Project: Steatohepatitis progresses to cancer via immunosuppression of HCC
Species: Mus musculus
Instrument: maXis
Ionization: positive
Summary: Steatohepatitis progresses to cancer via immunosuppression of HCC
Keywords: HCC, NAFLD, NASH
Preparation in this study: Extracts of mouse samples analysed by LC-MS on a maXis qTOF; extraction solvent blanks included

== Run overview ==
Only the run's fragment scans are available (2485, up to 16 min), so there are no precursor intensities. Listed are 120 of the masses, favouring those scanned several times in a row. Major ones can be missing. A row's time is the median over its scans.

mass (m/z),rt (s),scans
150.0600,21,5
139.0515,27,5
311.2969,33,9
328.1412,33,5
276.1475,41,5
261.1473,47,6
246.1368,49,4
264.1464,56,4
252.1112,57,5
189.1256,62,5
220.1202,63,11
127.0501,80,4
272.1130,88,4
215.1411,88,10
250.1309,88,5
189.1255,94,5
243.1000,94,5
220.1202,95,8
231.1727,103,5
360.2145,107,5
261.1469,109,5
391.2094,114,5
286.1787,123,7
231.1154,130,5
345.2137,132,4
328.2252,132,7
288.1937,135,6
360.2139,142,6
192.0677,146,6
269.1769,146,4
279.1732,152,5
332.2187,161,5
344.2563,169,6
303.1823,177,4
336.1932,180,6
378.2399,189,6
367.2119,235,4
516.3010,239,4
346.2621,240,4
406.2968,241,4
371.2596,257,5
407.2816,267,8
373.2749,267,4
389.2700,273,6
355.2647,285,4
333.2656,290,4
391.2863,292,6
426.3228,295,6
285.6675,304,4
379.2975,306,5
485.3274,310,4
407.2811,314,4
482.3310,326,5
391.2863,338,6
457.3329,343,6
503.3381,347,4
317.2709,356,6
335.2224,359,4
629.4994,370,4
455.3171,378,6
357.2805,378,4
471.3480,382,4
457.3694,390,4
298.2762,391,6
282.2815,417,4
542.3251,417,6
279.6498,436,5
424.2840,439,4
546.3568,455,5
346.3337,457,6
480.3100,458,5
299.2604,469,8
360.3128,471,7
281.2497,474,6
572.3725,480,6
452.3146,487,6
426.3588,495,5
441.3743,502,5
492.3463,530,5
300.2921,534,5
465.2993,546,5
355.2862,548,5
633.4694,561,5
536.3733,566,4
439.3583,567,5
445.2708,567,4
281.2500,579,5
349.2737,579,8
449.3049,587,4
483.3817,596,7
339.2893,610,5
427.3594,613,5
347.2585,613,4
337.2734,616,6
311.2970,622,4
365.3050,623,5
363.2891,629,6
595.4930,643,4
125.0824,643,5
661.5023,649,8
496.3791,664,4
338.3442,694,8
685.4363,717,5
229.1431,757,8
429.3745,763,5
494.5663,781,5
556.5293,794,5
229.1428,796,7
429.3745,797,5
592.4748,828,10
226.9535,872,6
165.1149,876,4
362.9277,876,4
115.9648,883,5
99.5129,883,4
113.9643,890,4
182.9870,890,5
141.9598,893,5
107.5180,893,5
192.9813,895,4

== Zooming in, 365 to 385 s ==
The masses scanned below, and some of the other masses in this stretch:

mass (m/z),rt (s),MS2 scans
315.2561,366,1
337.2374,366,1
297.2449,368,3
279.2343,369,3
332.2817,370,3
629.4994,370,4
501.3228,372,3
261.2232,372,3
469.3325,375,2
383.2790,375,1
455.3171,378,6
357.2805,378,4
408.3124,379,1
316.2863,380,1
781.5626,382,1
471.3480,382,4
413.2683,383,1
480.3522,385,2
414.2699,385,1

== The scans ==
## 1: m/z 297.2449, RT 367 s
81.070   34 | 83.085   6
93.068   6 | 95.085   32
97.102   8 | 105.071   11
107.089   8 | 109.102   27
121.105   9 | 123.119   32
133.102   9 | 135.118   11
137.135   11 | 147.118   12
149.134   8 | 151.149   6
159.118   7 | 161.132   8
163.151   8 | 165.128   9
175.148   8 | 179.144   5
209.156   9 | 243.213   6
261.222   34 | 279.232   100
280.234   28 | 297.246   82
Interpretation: The ion is C18H33O3+. May be an in-source fragment. (p = 1.00).
Peak assignments:
- 297.246: C18H33O3+ (precursor)
- 279.232: C18H31O2+ (loss of H2O)
- 261.222: C18H29O+ (loss of 2 H2O)
- 243.213: C18H27+ (loss of 3 H2O)
- 209.156: C13H21O2+ (loss of C5H12O)
- 179.144: C12H19O+
- 165.128: C11H17O+
- 161.132: C12H17+
- 159.118: C12H15+
- 151.149: C11H19+
- 147.118: C11H15+
- 133.102: C10H13+
- 109.102: C8H13+
- 105.071: C8H9+
- 97.102: C7H13+
- 95.085: C7H11+
- 81.070: C6H9+

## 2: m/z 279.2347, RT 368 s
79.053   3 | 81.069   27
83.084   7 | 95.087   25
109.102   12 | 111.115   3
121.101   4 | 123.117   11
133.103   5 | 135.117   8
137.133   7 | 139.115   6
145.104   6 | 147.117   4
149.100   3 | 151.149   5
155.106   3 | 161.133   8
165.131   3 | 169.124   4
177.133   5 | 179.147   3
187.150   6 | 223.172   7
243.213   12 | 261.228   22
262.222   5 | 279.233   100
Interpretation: The ion is C18H31O2+.

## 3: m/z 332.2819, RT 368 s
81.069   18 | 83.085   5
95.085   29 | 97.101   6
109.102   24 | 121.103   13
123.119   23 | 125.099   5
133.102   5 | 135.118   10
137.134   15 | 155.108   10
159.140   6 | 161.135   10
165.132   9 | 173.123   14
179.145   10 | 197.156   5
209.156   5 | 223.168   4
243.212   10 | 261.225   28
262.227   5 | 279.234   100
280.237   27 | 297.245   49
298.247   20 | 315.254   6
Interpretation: C18H38NO4+; most likely C18H34O4 as [M+NH4]+. No structure assigned. (p = 0.98).
Peak assignments:
- 315.254: C18H35O4+ (loss of NH3)
- 297.245: C18H33O3+ (loss of H2O + NH3)
- 279.234: C18H31O2+ (loss of 2 H2O + NH3)
- 243.212: C18H27+
- 155.108: C9H15O2+
- 135.118: C10H15+
- 133.102: C10H13+
- 121.103: C9H13+
- 109.102: C8H13+
- 97.101: C7H13+
- 95.085: C7H11+
- 83.085: C6H11+
- 81.069: C6H9+

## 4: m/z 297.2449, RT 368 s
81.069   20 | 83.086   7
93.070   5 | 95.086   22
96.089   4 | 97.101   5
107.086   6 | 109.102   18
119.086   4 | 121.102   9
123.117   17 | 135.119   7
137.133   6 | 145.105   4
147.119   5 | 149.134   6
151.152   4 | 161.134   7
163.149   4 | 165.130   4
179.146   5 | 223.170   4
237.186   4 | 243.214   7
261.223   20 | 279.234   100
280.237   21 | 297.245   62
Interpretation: Elutes with scan 3, and together they fit one molecule, C18H34O4, as [M+NH4]+ there and [M+H-H2O]+ here. The ion is then C18H33O3+.
Peak assignments:
- 297.245: C18H33O3+ (precursor)
- 279.234: C18H31O2+ (loss of H2O)
- 261.223: C18H29O+ (loss of 2 H2O)
- 161.134: C12H17+
- 149.134: C11H17+
- 137.133: C10H17+
- 123.117: C9H15+
- 121.102: C9H13+
- 119.086: C9H11+
- 109.102: C8H13+
- 107.086: C8H11+
- 97.101: C7H13+
- 95.086: C7H11+
- 93.070: C7H9+
- 83.086: C6H11+
- 81.069: C6H9+

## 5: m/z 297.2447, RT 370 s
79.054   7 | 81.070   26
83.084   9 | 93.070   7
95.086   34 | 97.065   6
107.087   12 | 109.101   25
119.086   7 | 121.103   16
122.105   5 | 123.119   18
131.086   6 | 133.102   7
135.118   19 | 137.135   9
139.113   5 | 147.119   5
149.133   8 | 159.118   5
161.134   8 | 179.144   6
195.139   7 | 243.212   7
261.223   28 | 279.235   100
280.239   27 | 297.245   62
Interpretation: Elutes with scan 3, and the two masses fit one molecule, C18H34O4, as [M+NH4]+ there and [M+H-H2O]+ here. So this ion is probably C18H33O3+.

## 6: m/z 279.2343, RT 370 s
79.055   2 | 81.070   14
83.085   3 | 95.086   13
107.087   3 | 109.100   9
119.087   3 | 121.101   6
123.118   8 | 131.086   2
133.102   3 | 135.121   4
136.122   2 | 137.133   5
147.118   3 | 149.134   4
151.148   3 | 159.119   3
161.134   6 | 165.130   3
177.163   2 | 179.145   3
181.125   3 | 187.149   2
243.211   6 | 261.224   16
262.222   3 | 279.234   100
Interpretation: Comes out with scan 3, and together they fit one molecule, C18H34O4, as [M+NH4]+ there and [M+H-2H2O]+ here. So this ion is probably C18H31O2+.
Peak assignments:
- 279.234: C18H31O2+ (precursor)
- 243.211: C18H27+ (loss of 2 H2O)
- 161.134: C12H17+
- 151.148: C11H19+
- 147.118: C11H15+
- 137.133: C10H17+
- 133.102: C10H13+
- 131.086: C10H11+
- 123.118: C9H15+
- 121.101: C9H13+
- 107.087: C8H11+
- 95.086: C7H11+
- 83.085: C6H11+
- 81.070: C6H9+
- 79.055: C6H7+

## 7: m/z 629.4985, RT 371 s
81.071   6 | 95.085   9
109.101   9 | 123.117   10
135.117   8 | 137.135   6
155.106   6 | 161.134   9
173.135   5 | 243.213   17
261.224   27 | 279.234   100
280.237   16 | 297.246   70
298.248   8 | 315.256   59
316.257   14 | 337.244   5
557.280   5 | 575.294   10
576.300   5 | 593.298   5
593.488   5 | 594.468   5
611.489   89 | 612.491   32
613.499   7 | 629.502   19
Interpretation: Best ion formula, uncertain: C36H69O8+. The call may need more than this one scan. (p = 0.66).
Peak assignments:
- 629.502: C36H69O8+ (precursor)
- 611.489: C36H67O7+ (loss of H2O)
- 279.234: C18H31O2+
- 261.224: C18H29O+
- 161.134: C12H17+
- 135.117: C10H15+
- 123.117: C9H15+
- 109.101: C8H13+
- 81.071: C6H9+

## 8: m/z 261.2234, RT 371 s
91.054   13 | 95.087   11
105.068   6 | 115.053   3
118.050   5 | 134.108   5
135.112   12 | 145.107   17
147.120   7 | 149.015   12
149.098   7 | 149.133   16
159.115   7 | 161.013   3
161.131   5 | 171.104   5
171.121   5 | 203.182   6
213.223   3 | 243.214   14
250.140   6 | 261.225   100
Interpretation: Neutral losses: H2O to 243.214. By mass alone: 149.133 C11H17+, 149.098 C10H13O+.

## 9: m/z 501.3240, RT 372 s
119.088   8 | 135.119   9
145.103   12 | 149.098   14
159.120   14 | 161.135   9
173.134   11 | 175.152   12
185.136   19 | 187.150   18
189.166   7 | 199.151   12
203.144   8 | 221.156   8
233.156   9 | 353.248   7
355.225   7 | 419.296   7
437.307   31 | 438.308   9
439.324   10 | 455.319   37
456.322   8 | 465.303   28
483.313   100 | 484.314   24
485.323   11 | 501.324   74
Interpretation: The ion is C30H45O6+. A better scan would help confirm this. (p = 0.96).
Peak assignments:
- 501.324: C30H45O6+ (precursor)
- 483.313: C30H43O5+ (loss of H2O)
- 465.303: C30H41O4+ (loss of 2 H2O)
- 455.319: C29H43O4+ (loss of CH2O2)
- 439.324: C29H43O3+ (loss of CH2O3)
- 437.307: C29H41O3+ (loss of CH2O2 + H2O)
- 419.296: C29H39O2+
- 353.248: C24H33O2+
- 203.144: C14H19O+

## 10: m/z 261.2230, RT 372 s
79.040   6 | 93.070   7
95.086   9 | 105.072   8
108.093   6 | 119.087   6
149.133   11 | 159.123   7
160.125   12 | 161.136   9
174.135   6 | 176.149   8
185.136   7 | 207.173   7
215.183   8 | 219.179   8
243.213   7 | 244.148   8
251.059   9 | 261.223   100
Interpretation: Best ion formula, uncertain: C18H29O+.

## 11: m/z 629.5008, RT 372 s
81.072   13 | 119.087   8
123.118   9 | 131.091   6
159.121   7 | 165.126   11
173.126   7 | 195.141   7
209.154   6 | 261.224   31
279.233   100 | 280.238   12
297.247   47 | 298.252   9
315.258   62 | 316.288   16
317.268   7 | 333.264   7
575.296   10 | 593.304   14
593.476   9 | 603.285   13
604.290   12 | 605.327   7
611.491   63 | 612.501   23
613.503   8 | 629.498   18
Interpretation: The ion is C36H69O8+. A better scan would help confirm this. (p = 0.91).
Peak assignments:
- 629.498: C36H69O8+ (precursor)
- 611.491: C36H67O7+ (loss of H2O)
- 333.264: C18H37O5+
- 279.233: C18H31O2+
- 261.224: C18H29O+
- 209.154: C13H21O2+
- 123.118: C9H15+

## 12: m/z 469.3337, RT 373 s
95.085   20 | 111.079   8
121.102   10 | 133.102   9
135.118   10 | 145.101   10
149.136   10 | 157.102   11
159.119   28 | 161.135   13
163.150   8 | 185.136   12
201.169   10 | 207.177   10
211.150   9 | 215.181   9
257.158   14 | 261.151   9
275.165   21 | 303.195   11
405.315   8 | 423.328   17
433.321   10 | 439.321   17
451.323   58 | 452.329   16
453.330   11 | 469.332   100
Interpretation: The ion is C30H45O4+. A better scan would help confirm this.

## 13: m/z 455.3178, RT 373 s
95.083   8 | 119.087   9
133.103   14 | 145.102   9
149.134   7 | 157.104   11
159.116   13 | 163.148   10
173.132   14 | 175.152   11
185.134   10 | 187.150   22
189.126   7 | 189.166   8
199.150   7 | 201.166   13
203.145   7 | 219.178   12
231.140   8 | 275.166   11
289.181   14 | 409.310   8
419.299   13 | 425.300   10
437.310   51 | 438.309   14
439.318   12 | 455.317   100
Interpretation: The ion is C29H43O4+. A better scan would help confirm this.

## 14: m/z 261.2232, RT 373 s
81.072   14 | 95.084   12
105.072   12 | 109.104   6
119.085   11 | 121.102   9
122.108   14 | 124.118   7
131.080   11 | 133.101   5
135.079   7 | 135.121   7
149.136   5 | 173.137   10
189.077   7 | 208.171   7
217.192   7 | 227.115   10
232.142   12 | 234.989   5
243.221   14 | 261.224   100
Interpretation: Best ion formula, uncertain: C18H29O+. This ion alone may not settle the call.

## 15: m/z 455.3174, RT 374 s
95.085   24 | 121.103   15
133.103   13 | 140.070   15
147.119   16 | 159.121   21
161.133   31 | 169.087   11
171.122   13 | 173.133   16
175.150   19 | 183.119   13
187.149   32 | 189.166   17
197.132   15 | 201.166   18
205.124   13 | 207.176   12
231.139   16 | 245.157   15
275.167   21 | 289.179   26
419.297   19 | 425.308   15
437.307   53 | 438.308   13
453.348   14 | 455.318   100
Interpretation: The ion is C29H43O4+. A better scan would help confirm this.

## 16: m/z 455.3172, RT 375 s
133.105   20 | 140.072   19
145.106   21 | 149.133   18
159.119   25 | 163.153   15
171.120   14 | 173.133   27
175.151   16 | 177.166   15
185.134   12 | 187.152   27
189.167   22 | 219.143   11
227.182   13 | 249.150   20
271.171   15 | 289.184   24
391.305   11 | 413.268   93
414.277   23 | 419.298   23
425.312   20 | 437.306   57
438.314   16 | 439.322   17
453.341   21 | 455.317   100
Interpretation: Best ion formula, uncertain: C29H43O4+.

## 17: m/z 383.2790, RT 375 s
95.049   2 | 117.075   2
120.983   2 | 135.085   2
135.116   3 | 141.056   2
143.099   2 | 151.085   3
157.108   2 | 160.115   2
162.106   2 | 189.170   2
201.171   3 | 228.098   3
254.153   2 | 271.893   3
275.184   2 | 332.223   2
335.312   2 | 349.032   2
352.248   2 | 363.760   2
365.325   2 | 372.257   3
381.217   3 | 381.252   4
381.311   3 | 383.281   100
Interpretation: Best ion formula, uncertain: C20H40NaO5+. This ion alone may not settle the call.

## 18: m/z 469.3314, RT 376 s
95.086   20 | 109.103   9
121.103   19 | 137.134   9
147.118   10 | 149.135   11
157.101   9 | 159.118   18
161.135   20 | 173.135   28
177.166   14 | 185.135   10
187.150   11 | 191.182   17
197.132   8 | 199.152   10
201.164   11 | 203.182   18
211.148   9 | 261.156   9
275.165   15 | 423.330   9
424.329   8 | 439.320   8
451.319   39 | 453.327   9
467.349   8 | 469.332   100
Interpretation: Best ion formula, uncertain: C30H45O4+.

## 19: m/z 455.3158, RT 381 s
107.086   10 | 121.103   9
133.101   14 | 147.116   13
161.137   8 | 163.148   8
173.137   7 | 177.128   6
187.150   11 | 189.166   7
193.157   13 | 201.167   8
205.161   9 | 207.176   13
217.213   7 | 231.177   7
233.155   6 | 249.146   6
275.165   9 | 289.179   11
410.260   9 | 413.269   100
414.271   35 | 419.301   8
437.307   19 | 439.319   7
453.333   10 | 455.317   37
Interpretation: Best ion formula, uncertain: C29H43O4+. (p = 0.58).
Peak assignments:
- 455.317: C29H43O4+ (precursor)
- 437.307: C29H41O3+ (loss of H2O)
- 413.269: C26H37O4+ (loss of C3H6)
- 289.179: C18H25O3+
- 275.165: C17H23O3+
- 233.155: C15H21O2+
- 207.176: C14H23O+
- 187.150: C14H19+
- 177.128: C12H17O+
- 163.148: C12H19+
- 133.101: C10H13+
- 107.086: C8H11+

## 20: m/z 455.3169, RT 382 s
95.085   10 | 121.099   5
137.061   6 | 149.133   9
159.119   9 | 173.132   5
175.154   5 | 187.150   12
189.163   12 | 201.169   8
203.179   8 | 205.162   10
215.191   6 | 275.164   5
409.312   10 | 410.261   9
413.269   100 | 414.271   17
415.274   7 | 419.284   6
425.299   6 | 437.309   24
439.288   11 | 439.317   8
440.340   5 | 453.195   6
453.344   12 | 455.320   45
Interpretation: Best ion formula, uncertain: C29H43O4+. (p = 0.66).
Peak assignments:
- 455.320: C29H43O4+ (precursor)
- 439.288: C28H39O4+ (loss of CH4)
- 413.269: C26H37O4+ (loss of C3H6)
- 409.312: C28H41O2+ (loss of CH2O2)
- 275.164: C17H23O3+
- 203.179: C15H23+
- 149.133: C11H17+
- 137.061: C8H9O2+
- 95.085: C7H11+

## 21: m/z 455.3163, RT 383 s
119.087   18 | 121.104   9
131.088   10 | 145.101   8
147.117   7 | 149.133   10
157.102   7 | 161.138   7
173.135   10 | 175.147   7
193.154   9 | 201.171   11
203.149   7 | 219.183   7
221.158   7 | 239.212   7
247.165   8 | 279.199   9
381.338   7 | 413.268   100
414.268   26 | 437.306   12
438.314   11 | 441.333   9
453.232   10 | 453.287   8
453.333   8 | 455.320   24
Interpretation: Best ion formula, uncertain: C29H43O4+. (p = 0.68).
Peak assignments:
- 455.320: C29H43O4+ (precursor)
- 438.314: C29H42O3+•
- 437.306: C29H41O3+ (loss of H2O)
- 413.268: C26H37O4+ (loss of C3H6)
- 157.102: C12H13+
- 149.133: C11H17+
- 147.117: C11H15+

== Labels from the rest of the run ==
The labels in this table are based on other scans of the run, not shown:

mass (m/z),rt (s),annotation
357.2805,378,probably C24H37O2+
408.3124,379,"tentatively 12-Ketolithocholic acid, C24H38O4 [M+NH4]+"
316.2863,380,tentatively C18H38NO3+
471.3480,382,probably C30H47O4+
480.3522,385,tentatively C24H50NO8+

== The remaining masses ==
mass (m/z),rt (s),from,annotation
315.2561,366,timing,probably [M+H]+ of the molecule that gives 332.2817 (C18H34O4)
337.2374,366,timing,probably [M+Na]+ of the molecule that gives 332.2817 (C18H34O4)
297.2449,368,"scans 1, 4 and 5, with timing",probably [M+H-H2O]+ of the molecule that gives 332.2817 (C18H34O4)
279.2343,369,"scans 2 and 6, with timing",probably [M+H-2H2O]+ of the molecule that gives 332.2817 (C18H34O4)
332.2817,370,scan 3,probably C18H34O4 [M+NH4]+
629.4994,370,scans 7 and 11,tentatively C36H69O8+
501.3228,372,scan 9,probably C30H45O6+
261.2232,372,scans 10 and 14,tentatively C18H29O+
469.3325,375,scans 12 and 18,probably C30H45O4+
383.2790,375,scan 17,tentatively C20H40NaO5+
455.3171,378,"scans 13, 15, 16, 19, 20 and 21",probably C29H43O4+
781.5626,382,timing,probably [2M+H]+ of the molecule that gives 408.3124 (tentatively 12-Ketolithocholic acid)
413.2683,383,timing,probably [M+Na]+ of the molecule that gives 408.3124 (tentatively 12-Ketolithocholic acid)
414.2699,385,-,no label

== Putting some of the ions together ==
- At 370 s, 5 masses probably come from one molecule, C18H34O4: 332.2817 [M+NH4]+, 315.2561 [M+H]+, 337.2374 [M+Na]+, 297.2449 [M+H-H2O]+ and 279.2343 [M+H-2H2O]+.
- At 379 s, 3 masses probably come from one molecule, tentatively 12-Ketolithocholic acid (C24H38O4): 408.3124 [M+NH4]+, 413.2683 [M+Na]+ and 781.5626 [2M+H]+.